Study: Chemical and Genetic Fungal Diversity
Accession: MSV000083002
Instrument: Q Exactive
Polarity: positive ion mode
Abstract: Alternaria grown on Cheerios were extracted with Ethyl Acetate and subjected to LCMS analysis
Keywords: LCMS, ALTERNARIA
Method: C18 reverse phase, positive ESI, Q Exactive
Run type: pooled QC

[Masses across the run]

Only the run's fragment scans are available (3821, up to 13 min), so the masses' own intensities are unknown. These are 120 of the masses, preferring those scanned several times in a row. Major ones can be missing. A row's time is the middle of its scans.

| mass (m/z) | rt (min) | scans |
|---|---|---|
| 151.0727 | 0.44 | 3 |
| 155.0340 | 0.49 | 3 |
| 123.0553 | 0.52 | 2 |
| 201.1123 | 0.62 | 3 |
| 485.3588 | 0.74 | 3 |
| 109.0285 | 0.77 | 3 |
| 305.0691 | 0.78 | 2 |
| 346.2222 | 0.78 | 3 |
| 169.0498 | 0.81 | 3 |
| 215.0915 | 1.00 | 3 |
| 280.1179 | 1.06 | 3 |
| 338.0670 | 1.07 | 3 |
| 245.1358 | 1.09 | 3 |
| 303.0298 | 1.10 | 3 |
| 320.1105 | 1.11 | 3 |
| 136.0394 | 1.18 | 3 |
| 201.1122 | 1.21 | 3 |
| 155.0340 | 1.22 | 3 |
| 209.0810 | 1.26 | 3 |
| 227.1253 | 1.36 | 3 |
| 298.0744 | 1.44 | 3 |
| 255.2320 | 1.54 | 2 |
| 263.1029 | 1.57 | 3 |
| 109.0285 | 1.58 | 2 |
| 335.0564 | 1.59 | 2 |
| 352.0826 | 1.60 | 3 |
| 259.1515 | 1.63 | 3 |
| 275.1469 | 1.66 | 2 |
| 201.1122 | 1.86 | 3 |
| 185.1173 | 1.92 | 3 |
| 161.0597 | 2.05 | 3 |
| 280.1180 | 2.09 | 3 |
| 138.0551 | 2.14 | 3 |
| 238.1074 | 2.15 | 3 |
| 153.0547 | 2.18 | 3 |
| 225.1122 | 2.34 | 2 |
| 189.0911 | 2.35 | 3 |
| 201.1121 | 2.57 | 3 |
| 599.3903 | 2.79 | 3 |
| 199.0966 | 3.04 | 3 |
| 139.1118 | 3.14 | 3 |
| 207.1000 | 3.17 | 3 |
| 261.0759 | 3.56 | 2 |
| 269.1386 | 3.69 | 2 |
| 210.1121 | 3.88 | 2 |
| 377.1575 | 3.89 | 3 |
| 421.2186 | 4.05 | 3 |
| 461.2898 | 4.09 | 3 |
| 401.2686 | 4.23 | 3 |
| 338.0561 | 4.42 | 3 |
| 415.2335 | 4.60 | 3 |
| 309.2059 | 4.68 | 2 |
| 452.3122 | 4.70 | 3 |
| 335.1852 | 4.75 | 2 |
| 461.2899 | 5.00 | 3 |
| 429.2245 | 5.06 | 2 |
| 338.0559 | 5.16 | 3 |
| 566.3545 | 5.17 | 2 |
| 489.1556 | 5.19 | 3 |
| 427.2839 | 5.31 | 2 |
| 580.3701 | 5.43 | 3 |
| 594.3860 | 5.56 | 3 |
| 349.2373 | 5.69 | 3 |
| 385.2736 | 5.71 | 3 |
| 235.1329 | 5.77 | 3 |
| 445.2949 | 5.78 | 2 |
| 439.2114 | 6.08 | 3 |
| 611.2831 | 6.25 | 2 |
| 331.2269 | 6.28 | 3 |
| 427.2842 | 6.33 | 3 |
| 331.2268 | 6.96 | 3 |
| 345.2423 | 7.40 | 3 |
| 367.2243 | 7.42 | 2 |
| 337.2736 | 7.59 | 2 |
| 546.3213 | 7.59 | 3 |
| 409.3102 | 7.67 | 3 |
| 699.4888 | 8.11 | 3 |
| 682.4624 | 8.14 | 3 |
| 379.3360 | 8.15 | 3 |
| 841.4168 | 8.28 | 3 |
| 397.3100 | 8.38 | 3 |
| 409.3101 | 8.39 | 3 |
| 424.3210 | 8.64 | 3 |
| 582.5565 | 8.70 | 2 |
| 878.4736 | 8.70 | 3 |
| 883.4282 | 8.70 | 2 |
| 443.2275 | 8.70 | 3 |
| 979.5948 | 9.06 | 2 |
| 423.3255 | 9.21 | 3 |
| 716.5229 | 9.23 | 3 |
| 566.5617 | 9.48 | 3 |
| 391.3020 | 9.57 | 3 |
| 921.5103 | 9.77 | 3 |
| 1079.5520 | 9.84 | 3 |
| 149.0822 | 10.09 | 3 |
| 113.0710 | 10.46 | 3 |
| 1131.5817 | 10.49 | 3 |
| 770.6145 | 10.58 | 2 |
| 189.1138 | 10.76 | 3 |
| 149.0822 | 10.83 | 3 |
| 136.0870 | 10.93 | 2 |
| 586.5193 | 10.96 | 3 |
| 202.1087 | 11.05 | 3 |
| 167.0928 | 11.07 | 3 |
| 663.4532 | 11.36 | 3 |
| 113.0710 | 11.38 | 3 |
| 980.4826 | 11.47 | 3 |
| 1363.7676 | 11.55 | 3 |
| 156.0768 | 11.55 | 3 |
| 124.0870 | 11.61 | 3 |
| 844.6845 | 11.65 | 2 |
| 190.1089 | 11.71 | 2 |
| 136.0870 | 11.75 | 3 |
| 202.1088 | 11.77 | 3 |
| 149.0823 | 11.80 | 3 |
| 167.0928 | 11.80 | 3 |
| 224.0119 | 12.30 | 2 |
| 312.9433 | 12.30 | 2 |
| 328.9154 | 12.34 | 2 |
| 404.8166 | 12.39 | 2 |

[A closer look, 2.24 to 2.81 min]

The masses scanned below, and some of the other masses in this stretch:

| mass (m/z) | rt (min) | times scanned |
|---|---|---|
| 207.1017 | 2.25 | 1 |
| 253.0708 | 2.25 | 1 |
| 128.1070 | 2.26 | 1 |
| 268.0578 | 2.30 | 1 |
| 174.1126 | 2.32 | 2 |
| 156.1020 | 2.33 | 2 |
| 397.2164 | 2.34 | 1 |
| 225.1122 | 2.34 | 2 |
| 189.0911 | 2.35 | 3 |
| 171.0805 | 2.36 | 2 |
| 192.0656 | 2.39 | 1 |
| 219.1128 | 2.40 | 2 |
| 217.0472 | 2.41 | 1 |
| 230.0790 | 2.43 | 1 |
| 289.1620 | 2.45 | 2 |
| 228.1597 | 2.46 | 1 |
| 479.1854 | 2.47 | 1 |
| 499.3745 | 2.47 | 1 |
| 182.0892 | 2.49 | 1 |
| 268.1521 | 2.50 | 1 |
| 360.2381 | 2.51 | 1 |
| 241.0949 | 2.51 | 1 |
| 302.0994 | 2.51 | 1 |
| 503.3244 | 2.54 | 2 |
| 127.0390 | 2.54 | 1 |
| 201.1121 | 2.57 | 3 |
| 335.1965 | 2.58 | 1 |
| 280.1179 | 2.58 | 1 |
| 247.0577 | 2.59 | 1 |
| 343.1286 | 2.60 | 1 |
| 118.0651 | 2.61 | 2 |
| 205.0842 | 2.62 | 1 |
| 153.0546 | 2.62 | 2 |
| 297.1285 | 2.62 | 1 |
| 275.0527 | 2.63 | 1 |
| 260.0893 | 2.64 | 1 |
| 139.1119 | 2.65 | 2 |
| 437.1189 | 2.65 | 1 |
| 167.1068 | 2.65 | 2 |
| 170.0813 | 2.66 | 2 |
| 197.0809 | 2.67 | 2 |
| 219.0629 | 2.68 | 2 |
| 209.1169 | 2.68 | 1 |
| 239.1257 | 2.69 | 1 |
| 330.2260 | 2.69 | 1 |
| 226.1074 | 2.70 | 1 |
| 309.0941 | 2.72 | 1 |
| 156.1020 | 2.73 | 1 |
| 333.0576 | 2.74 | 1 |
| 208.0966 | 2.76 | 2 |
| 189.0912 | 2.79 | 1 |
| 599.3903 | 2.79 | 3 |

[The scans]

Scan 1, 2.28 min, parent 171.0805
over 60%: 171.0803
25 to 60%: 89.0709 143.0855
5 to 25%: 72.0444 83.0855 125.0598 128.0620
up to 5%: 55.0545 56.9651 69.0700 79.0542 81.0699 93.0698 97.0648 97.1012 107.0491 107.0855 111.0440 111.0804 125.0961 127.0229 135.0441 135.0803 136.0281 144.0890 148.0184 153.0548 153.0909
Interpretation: C12H11O+; most likely C12H10O as [M+H]+. No structure assigned.
Assigned peaks:
- 171.0803 precursor
- 143.0855 C11H11+ loss of CO
- 128.0620 C10H8+•
- 55.0545 C4H7+

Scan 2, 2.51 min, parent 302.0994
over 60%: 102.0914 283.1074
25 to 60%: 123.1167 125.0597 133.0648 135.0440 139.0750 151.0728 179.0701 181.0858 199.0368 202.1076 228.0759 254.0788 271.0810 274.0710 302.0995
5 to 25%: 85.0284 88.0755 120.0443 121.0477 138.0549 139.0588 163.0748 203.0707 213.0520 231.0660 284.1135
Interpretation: C14H17NNaO5+; most likely C14H17NO5 as [M+Na]+. No structure assigned. A better scan would help confirm this.
Assigned peaks:
- 302.0995 precursor
- 271.0810 C13H14NNaO4+•
- 254.0788 C13H13NNaO3+ loss of CH4O2
- 231.0660 C13H11O4+
- 228.0759 C12H13NaO3+•
- 213.0520 C11H10NaO3+ loss of C3H7NO2
- 203.0707 C12H11O3+ loss of C2H6NNaO2
- 199.0368 C10H8NaO3+
- 181.0858 C10H13O3+
- 179.0701 C10H11O3+
- 163.0748 C10H11O2+
- 151.0728 C7H12NaO2+
- 139.0750 C8H11O2+
- 138.0549 C7H8NO2+
- 135.0440 C8H7O2+
- 133.0648 C9H9O+
- 125.0597 C7H9O2+
- 123.1167 C9H15+
- 120.0443 C7H6NO+
- 102.0914 C5H12NO+
- 88.0755 C4H10NO+
- 85.0284 C4H5O2+
Chance of each structure for C14H17NO5 [M+Na]+:
- C=C1C(O)C2(C(=O)N1OC)C(=CCC)C=CC(=O)C2O: 0.19
- CCC=C1C=CC(=O)C(O)C12C(=O)N(OC)C1(C)OC21: 0.07
- C=C1C2OC3(O)CC4OC3C2(C(=O)N1OC)C4C=CC: 0.03
- something else: 0.71

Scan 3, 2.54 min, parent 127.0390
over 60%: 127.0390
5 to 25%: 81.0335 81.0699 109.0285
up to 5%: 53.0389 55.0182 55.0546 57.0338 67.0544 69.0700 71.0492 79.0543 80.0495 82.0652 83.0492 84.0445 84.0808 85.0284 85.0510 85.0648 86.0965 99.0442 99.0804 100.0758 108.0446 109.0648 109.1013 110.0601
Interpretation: Precursor loses H2O to 109.0285, CO to 99.0442, C2H2O to 85.0284, CH2O2 to 81.0335. Fragments with one fitting formula: 109.0285 C6H5O2+, 99.0442 C5H7O2+, 85.0284 C4H5O2+, 83.0492 C5H7O+, 81.0335 C5H5O+, 79.0543 C6H7+, 71.0492 C4H7O+, 67.0544 C5H7+, 57.0338 C3H5O+, 55.0546 C4H7+, 55.0182 C3H3O+, 53.0389 C4H5+. Formula: undetermined. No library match.

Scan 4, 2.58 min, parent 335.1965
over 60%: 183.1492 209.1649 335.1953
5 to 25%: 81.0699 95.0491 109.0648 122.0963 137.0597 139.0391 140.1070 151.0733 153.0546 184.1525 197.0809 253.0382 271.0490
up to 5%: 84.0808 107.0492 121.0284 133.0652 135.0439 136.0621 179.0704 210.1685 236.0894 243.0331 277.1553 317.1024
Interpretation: C18H27N2O4+; most likely C18H26N2O4 as [M+H]+. No structure assigned.
Assigned peaks:
- 335.1953 precursor
- 277.1553 C15H21N2O3+ loss of C3H6O
- 209.1649 C12H21N2O+
- 197.0809 C10H13O4+
- 183.1492 C10H19N2O+
- 179.0704 C10H11O3+
- 153.0546 C8H9O3+
- 140.1070 C8H14NO+
- 139.0391 C7H7O3+
- 137.0597 C8H9O2+
- 135.0439 C8H7O2+
- 122.0963 C8H12N+
- 109.0648 C7H9O+
- 95.0491 C6H7O+
- 81.0699 C6H9+

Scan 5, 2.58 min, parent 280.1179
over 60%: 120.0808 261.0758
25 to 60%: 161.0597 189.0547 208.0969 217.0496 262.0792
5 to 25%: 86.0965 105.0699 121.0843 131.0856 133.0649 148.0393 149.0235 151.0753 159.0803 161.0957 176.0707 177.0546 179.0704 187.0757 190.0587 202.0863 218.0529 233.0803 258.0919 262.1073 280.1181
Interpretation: Comes out with scan 2, and the two masses fit one molecule, C14H17NO5, as [M+Na]+ there and [M+H]+ here. So this ion is probably C14H18NO5+.
Assigned peaks:
- 280.1181 precursor
- 262.1073 C14H16NO4+ loss of H2O
- 233.0803 C13H13O4+ loss of CH5NO
- 217.0496 C12H9O4+
- 208.0969 C11H14NO3+ loss of C3H4O2
- 202.0863 C12H12NO2+ loss of C2H6O3
- 189.0547 C11H9O3+ loss of C3H9NO2
- 187.0757 C12H11O2+ loss of C2H7NO3
- 179.0704 C10H11O3+
- 177.0546 C10H9O3+
- 176.0707 C10H10NO2+
- 161.0957 C11H13O+
- 161.0597 C10H9O2+
- 159.0803 C11H11O+
- 151.0753 C9H11O2+
- 149.0235 C8H5O3+
- 133.0649 C9H9O+
- 131.0856 C10H11+
- 105.0699 C8H9+

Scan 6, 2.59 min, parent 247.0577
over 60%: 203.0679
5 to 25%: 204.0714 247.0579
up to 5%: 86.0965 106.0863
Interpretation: Tentative composition C11H12NaO5+.
Assigned peaks:
- 247.0579 precursor
- 203.0679 C10H12NaO3+ loss of CO2

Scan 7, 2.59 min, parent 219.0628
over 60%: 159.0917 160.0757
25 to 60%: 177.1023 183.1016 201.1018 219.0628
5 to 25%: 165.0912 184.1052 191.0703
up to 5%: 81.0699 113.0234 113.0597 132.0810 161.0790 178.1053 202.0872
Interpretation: Tentative composition C10H12NaO4+. Much of the strong signal is not assigned to this ion.

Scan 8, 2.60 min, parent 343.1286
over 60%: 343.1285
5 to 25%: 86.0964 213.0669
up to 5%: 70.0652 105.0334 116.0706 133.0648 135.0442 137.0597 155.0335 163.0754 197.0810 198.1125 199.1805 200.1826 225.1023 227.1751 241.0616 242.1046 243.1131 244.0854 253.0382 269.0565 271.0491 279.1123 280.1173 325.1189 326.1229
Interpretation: C18H19N2O5+; most likely C18H18N2O5 as [M+H]+. No structure assigned. A better scan would help confirm this.
Assigned peaks:
- 343.1285 precursor
- 325.1189 C18H17N2O4+ loss of H2O
- 279.1123 C17H15N2O2+ loss of CH2O2 + H2O
- 269.0565 C14H9N2O4+ loss of C4H10O
- 243.1131 C14H15N2O2+
- 241.0616 C13H9N2O3+
- 225.1023 C14H13N2O+
- 213.0669 C12H9N2O2+
- 197.0810 C10H13O4+
- 163.0754 C10H11O2+
- 155.0335 C7H7O4+
- 137.0597 C8H9O2+
- 135.0442 C8H7O2+
- 133.0648 C9H9O+
- 116.0706 C5H10NO2+
- 105.0334 C7H5O+
- 86.0964 C5H12N+
- 70.0652 C4H8N+

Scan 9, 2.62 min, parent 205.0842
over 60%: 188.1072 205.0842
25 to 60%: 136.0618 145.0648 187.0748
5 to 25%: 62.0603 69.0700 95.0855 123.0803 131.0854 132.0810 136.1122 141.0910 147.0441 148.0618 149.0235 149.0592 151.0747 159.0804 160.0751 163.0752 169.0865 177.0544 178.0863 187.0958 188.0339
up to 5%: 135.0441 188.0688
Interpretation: Tentative composition C10H14NaO3+. A better scan would help confirm this.

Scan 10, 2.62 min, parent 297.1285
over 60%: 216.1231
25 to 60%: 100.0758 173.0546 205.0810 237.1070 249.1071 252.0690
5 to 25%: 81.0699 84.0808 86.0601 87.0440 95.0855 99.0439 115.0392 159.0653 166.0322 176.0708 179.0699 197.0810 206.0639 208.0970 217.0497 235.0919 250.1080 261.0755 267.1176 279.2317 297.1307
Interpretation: Tentative composition C9H18N6NaO4+. A better scan would help confirm this.
Assigned peaks:
- 297.1307 precursor
- 267.1176 C8H16N6NaO3+ loss of CH2O
- 249.1071 C8H14N6NaO2+ loss of CH4O2
- 237.1070 C7H14N6NaO2+ loss of C2H4O2
- 235.0919 C7H12N6NaO2+ loss of C2H6O2
- 206.0639 C6H9N5NaO2+ loss of C3H9NO2
- 205.0810 C6H10N6NaO+ loss of C3H8O3
- 179.0699 C8H9N3O2+•
- 115.0392 C5H7O3+
- 100.0758 C5H10NO+
- 99.0439 C5H7O2+
- 87.0440 C4H7O2+
- 86.0601 C4H8NO+
- 84.0808 C5H10N+
Chance of each structure for C9H18N6O4 [M+Na]+:
- COCN(CO)c1nc(N)nc(N(CO)COC)n1 (in silico): 0.08
- COCN(COC)c1nc(N)nc(N(CO)CO)n1: 0.05
- COCNc1nc(NCOC)nc(N(CO)CO)n1: 0.04
- something else: 0.83

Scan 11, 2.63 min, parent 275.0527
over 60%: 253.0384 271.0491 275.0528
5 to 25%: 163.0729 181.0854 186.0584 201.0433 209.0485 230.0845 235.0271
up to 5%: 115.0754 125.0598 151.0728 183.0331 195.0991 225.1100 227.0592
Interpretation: Tentative composition C12H12NaO6+. A better scan would help confirm this. Much of the strong signal is not assigned to this ion.

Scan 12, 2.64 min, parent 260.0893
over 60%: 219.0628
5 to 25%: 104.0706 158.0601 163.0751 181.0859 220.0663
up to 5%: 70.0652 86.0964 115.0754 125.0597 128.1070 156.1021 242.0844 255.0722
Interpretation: Tentative composition C12H15NNaO4+.
Assigned peaks:
- 219.0628 C10H12NaO4+ loss of C2H3N
- 181.0859 C10H13O3+ loss of C2H2NNaO
- 163.0751 C10H11O2+ loss of C2H4NNaO2
- 158.0601 C10H8NO+
- 115.0754 C6H11O2+
- 104.0706 C4H10NO2+
- 86.0964 C5H12N+

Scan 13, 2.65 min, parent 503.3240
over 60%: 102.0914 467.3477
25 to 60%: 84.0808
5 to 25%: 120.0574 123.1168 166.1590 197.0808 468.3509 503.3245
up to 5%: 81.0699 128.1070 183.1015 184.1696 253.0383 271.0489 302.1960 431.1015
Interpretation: Precursor loses HCl to 467.3477. Fragments with one fitting formula: 166.1590 C11H20N+, 123.1168 C9H15+, 102.0914 C5H12NO+, 84.0808 C5H10N+. Commonly read as 84.0808 (lysine or pipecolate immonium), though other structures fit. Formula: undetermined. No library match.

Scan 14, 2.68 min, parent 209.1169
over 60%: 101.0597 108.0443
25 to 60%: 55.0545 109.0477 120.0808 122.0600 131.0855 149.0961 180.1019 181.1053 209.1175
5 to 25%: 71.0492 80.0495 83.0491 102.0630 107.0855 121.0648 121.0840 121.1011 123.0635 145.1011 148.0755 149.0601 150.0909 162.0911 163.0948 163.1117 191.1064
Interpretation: Precursor loses H2O to 191.1064, CH2O2 to 163.1117, C2H4O2 to 149.0961, CH2O2 + H2O to 145.1011. Fragments with one fitting formula: 163.1117 C11H15O+, 149.0961 C10H13O+, 145.1011 C11H13+, 131.0855 C10H11+, 121.1011 C9H13+, 121.0648 C8H9O+, 107.0855 C8H11+, 101.0597 C5H9O2+, 83.0491 C5H7O+, 71.0492 C4H7O+, 55.0545 C4H7+. Formula: undetermined. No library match.

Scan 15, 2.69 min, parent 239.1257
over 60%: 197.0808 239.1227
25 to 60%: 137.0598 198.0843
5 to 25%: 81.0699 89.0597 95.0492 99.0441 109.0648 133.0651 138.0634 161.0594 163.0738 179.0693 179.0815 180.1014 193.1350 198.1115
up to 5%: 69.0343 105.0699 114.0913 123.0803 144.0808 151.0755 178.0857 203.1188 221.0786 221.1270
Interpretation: Fragments with one fitting formula: 99.0441 C5H7O2+, 89.0597 C4H9O2+, 81.0699 C6H9+. Formula: undetermined. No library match.

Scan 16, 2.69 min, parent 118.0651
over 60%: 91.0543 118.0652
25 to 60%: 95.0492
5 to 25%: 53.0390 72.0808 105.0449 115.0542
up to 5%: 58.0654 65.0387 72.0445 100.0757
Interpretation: Ion formula C8H8N+; adduct and structure open.
Assigned peaks:
- 91.0543 C7H7+ loss of HCN
- 53.0390 C4H5+ loss of C4H3N

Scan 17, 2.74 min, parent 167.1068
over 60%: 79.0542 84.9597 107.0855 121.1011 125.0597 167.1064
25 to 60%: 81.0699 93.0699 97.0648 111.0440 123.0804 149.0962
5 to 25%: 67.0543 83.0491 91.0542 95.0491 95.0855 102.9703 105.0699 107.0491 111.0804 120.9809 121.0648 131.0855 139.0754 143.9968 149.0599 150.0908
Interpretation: C10H15O2+; most likely C10H14O2 as [M+H]+. No structure assigned.
Assigned peaks:
- 167.1064 precursor
- 149.0962 C10H13O+ loss of H2O
- 139.0754 C8H11O2+ loss of C2H4
- 131.0855 C10H11+ loss of 2 H2O
- 125.0597 C7H9O2+ loss of C3H6
- 123.0804 C8H11O+ loss of C2H4O
- 121.1011 C9H13+ loss of CH2O2
- 121.0648 C8H9O+ loss of C2H6O
- 111.0804 C7H11O+ loss of C3H4O
- 111.0440 C6H7O2+ loss of C4H8
- 107.0855 C8H11+ loss of C2H4O2
- 107.0491 C7H7O+ loss of C3H8O
- 105.0699 C8H9+ loss of C2H6O2
- 97.0648 C6H9O+ loss of C4H6O
- 95.0855 C7H11+ loss of C3H4O2
- 95.0491 C6H7O+ loss of C4H8O
- 93.0699 C7H9+ loss of C3H6O2
- 91.0542 C7H7+ loss of C3H8O2
- 83.0491 C5H7O+ loss of C5H8O
- 81.0699 C6H9+ loss of C4H6O2
- 79.0542 C6H7+ loss of C4H8O2
- 67.0543 C5H7+
Chance of each structure for C10H14O2 [M+H]+:
- Perillic acid, C=C(C)C1CC=C(C(=O)O)CC1: 0.20
- myrtenic acid, CC1(C)C2CC=C(C(=O)O)C1C2: 0.06
- something else: 0.74

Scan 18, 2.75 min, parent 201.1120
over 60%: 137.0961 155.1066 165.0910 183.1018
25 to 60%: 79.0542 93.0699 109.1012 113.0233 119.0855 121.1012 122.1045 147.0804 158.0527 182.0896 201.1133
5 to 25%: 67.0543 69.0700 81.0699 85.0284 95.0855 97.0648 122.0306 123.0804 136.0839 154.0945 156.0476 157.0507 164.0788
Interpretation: Ion formula C10H17O4+; adduct and structure open.
Assigned peaks:
- 201.1133 precursor
- 183.1018 C10H15O3+ loss of H2O
- 165.0910 C10H13O2+ loss of 2 H2O
- 155.1066 C9H15O2+ loss of CH2O2
- 147.0804 C10H11O+ loss of 3 H2O
- 137.0961 C9H13O+ loss of CH2O2 + H2O
- 123.0804 C8H11O+ loss of C2H6O3
- 121.1012 C9H13+ loss of CH4O4
- 119.0855 C9H11+
- 113.0233 C5H5O3+ loss of C5H12O
- 109.1012 C8H13+ loss of C2H4O4
- 97.0648 C6H9O+
- 95.0855 C7H11+
- 93.0699 C7H9+
- 85.0284 C4H5O2+
- 81.0699 C6H9+
- 79.0542 C6H7+
- 69.0700 C5H9+
- 67.0543 C5H7+

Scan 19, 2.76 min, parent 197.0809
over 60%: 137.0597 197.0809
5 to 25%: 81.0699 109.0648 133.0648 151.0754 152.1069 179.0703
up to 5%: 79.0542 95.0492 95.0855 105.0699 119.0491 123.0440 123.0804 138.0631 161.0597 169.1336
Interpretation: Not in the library, but it fragments like Terrein (CCCC1CC(=O)C(=O)C1=O) offset by +42.0106 = +C2H2O. Formula C10H12O4, [M+H]+. Likely change: an acetyl group added. The scaffold is a hypothesis.
Assigned peaks:
- 197.0809 precursor
- 179.0703 C10H11O3+ loss of H2O
- 161.0597 C10H9O2+ loss of 2 H2O
- 151.0754 C9H11O2+ loss of CH2O2
- 137.0597 C8H9O2+ loss of C2H4O2
- 133.0648 C9H9O+ loss of CH2O2 + H2O
- 123.0804 C8H11O+ loss of C2H2O3
- 119.0491 C8H7O+ loss of C2H6O3
- 109.0648 C7H9O+ loss of C3H4O3
- 95.0492 C6H7O+
- 81.0699 C6H9+
- 79.0542 C6H7+

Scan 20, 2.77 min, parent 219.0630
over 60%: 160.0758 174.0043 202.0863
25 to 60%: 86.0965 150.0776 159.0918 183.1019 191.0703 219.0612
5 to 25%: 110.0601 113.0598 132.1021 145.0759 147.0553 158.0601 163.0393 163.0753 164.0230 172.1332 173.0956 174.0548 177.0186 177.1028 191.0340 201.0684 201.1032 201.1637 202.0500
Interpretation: Precursor loses C2H7N to 174.0043. Fragments with one fitting formula: 145.0759 C9H9N2+, 113.0598 C6H9O2+, 110.0601 C6H8NO+, 86.0965 C5H12N+. Commonly read as 86.0965 (leucine or isoleucine immonium), though other structures fit. Formula: undetermined. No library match.

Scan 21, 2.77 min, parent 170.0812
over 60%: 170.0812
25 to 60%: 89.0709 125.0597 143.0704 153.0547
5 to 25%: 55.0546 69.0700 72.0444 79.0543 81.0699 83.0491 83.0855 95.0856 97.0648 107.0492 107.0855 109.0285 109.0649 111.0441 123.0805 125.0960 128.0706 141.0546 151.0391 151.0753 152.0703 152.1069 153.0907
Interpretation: Ion formula C8H12NO3+; adduct and structure open.
Assigned peaks:
- 170.0812 precursor
- 153.0547 C8H9O3+ loss of NH3
- 152.0703 C8H10NO2+ loss of H2O
- 143.0704 C7H11O3+ loss of HCN
- 141.0546 C7H9O3+ loss of CH3N
- 128.0706 C6H10NO2+ loss of C2H2O
- 125.0597 C7H9O2+ loss of CH3NO
- 111.0441 C6H7O2+ loss of C2H5NO
- 109.0649 C7H9O+ loss of CH3NO2
- 109.0285 C6H5O2+ loss of C2H7NO
- 107.0492 C7H7O+ loss of CH5NO2
- 97.0648 C6H9O+ loss of C2H3NO2
- 95.0856 C7H11+ loss of CHNO3
- 83.0855 C6H11+ loss of C2HNO3
- 83.0491 C5H7O+ loss of C3H5NO2
- 81.0699 C6H9+ loss of C2H3NO3
- 79.0543 C6H7+ loss of C2H5NO3
- 72.0444 C3H6NO+ loss of C5H6O2
- 69.0700 C5H9+
- 55.0546 C4H7+

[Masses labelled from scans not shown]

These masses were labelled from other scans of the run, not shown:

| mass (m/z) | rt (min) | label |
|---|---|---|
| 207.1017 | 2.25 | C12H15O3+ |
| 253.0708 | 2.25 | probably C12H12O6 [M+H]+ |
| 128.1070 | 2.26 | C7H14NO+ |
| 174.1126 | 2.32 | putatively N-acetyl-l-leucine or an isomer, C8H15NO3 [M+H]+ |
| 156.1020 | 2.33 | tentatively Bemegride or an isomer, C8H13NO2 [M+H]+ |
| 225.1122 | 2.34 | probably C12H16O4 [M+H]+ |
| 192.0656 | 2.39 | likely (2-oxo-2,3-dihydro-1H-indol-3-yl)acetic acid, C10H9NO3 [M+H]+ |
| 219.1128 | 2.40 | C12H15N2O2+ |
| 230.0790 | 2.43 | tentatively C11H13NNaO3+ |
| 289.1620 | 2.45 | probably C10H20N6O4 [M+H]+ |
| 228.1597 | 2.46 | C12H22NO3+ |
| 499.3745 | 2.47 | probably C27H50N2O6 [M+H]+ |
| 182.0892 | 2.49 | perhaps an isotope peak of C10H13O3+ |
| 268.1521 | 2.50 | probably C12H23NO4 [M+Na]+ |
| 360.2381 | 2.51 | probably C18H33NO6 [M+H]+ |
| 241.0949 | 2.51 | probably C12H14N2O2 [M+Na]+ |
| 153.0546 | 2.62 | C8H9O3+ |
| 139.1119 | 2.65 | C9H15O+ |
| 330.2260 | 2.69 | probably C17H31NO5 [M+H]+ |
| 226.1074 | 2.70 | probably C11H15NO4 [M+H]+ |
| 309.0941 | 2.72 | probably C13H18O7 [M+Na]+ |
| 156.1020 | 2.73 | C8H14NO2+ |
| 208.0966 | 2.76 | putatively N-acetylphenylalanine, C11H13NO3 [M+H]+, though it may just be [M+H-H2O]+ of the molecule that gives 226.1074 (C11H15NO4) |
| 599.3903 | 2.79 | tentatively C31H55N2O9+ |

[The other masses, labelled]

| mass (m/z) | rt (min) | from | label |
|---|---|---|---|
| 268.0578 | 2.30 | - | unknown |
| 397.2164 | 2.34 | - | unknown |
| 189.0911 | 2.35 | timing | probably [M+H-2H2O]+ of the molecule that gives 225.1122 (C12H16O4) |
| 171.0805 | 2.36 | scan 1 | probably C12H10O [M+H]+ |
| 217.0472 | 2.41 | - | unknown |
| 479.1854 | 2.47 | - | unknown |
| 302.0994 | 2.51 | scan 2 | probably C14H17NO5 [M+Na]+ |
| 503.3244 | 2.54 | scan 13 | unknown |
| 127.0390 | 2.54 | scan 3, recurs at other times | unknown (perhaps background, or a peak's tail) |
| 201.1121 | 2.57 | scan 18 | C10H17O4+ |
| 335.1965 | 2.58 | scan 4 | probably C18H26N2O4 [M+H]+ |
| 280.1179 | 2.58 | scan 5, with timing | probably [M+H]+ of the molecule that gives 302.0994 (C14H17NO5) |
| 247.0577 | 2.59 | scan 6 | tentatively C11H12NaO5+ |
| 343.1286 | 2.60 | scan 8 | probably C18H18N2O5 [M+H]+ |
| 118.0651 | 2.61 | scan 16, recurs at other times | C8H8N+ (perhaps background, or a peak's tail) |
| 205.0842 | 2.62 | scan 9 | tentatively C10H14NaO3+ |
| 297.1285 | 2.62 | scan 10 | tentatively C9H18N6NaO4+ |
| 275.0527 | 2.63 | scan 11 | tentatively C12H12NaO6+ (the spectrum may be mixed) |
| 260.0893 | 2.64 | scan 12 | tentatively C12H15NNaO4+ |
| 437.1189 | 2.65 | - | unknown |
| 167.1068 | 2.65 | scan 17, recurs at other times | probably C10H14O2 [M+H]+ (perhaps background, or a peak's tail) |
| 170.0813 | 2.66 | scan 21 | C8H12NO3+ |
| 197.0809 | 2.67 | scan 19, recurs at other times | probably C10H12O4 [M+H]+ (perhaps background, or a peak's tail) |
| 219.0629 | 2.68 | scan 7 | tentatively C10H12NaO4+ (the spectrum may be mixed) |
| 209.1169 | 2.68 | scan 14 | unknown |
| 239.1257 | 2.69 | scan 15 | unknown |
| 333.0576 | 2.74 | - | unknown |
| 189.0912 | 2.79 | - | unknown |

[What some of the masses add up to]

- At 2.34 min, 2 masses probably come from one molecule, C12H16O4: 225.1122 [M+H]+ and 189.0911 [M+H-2H2O]+.
- At 2.51 min, 2 masses probably come from one molecule, C14H17NO5: 302.0994 [M+Na]+ and 280.1179 [M+H]+.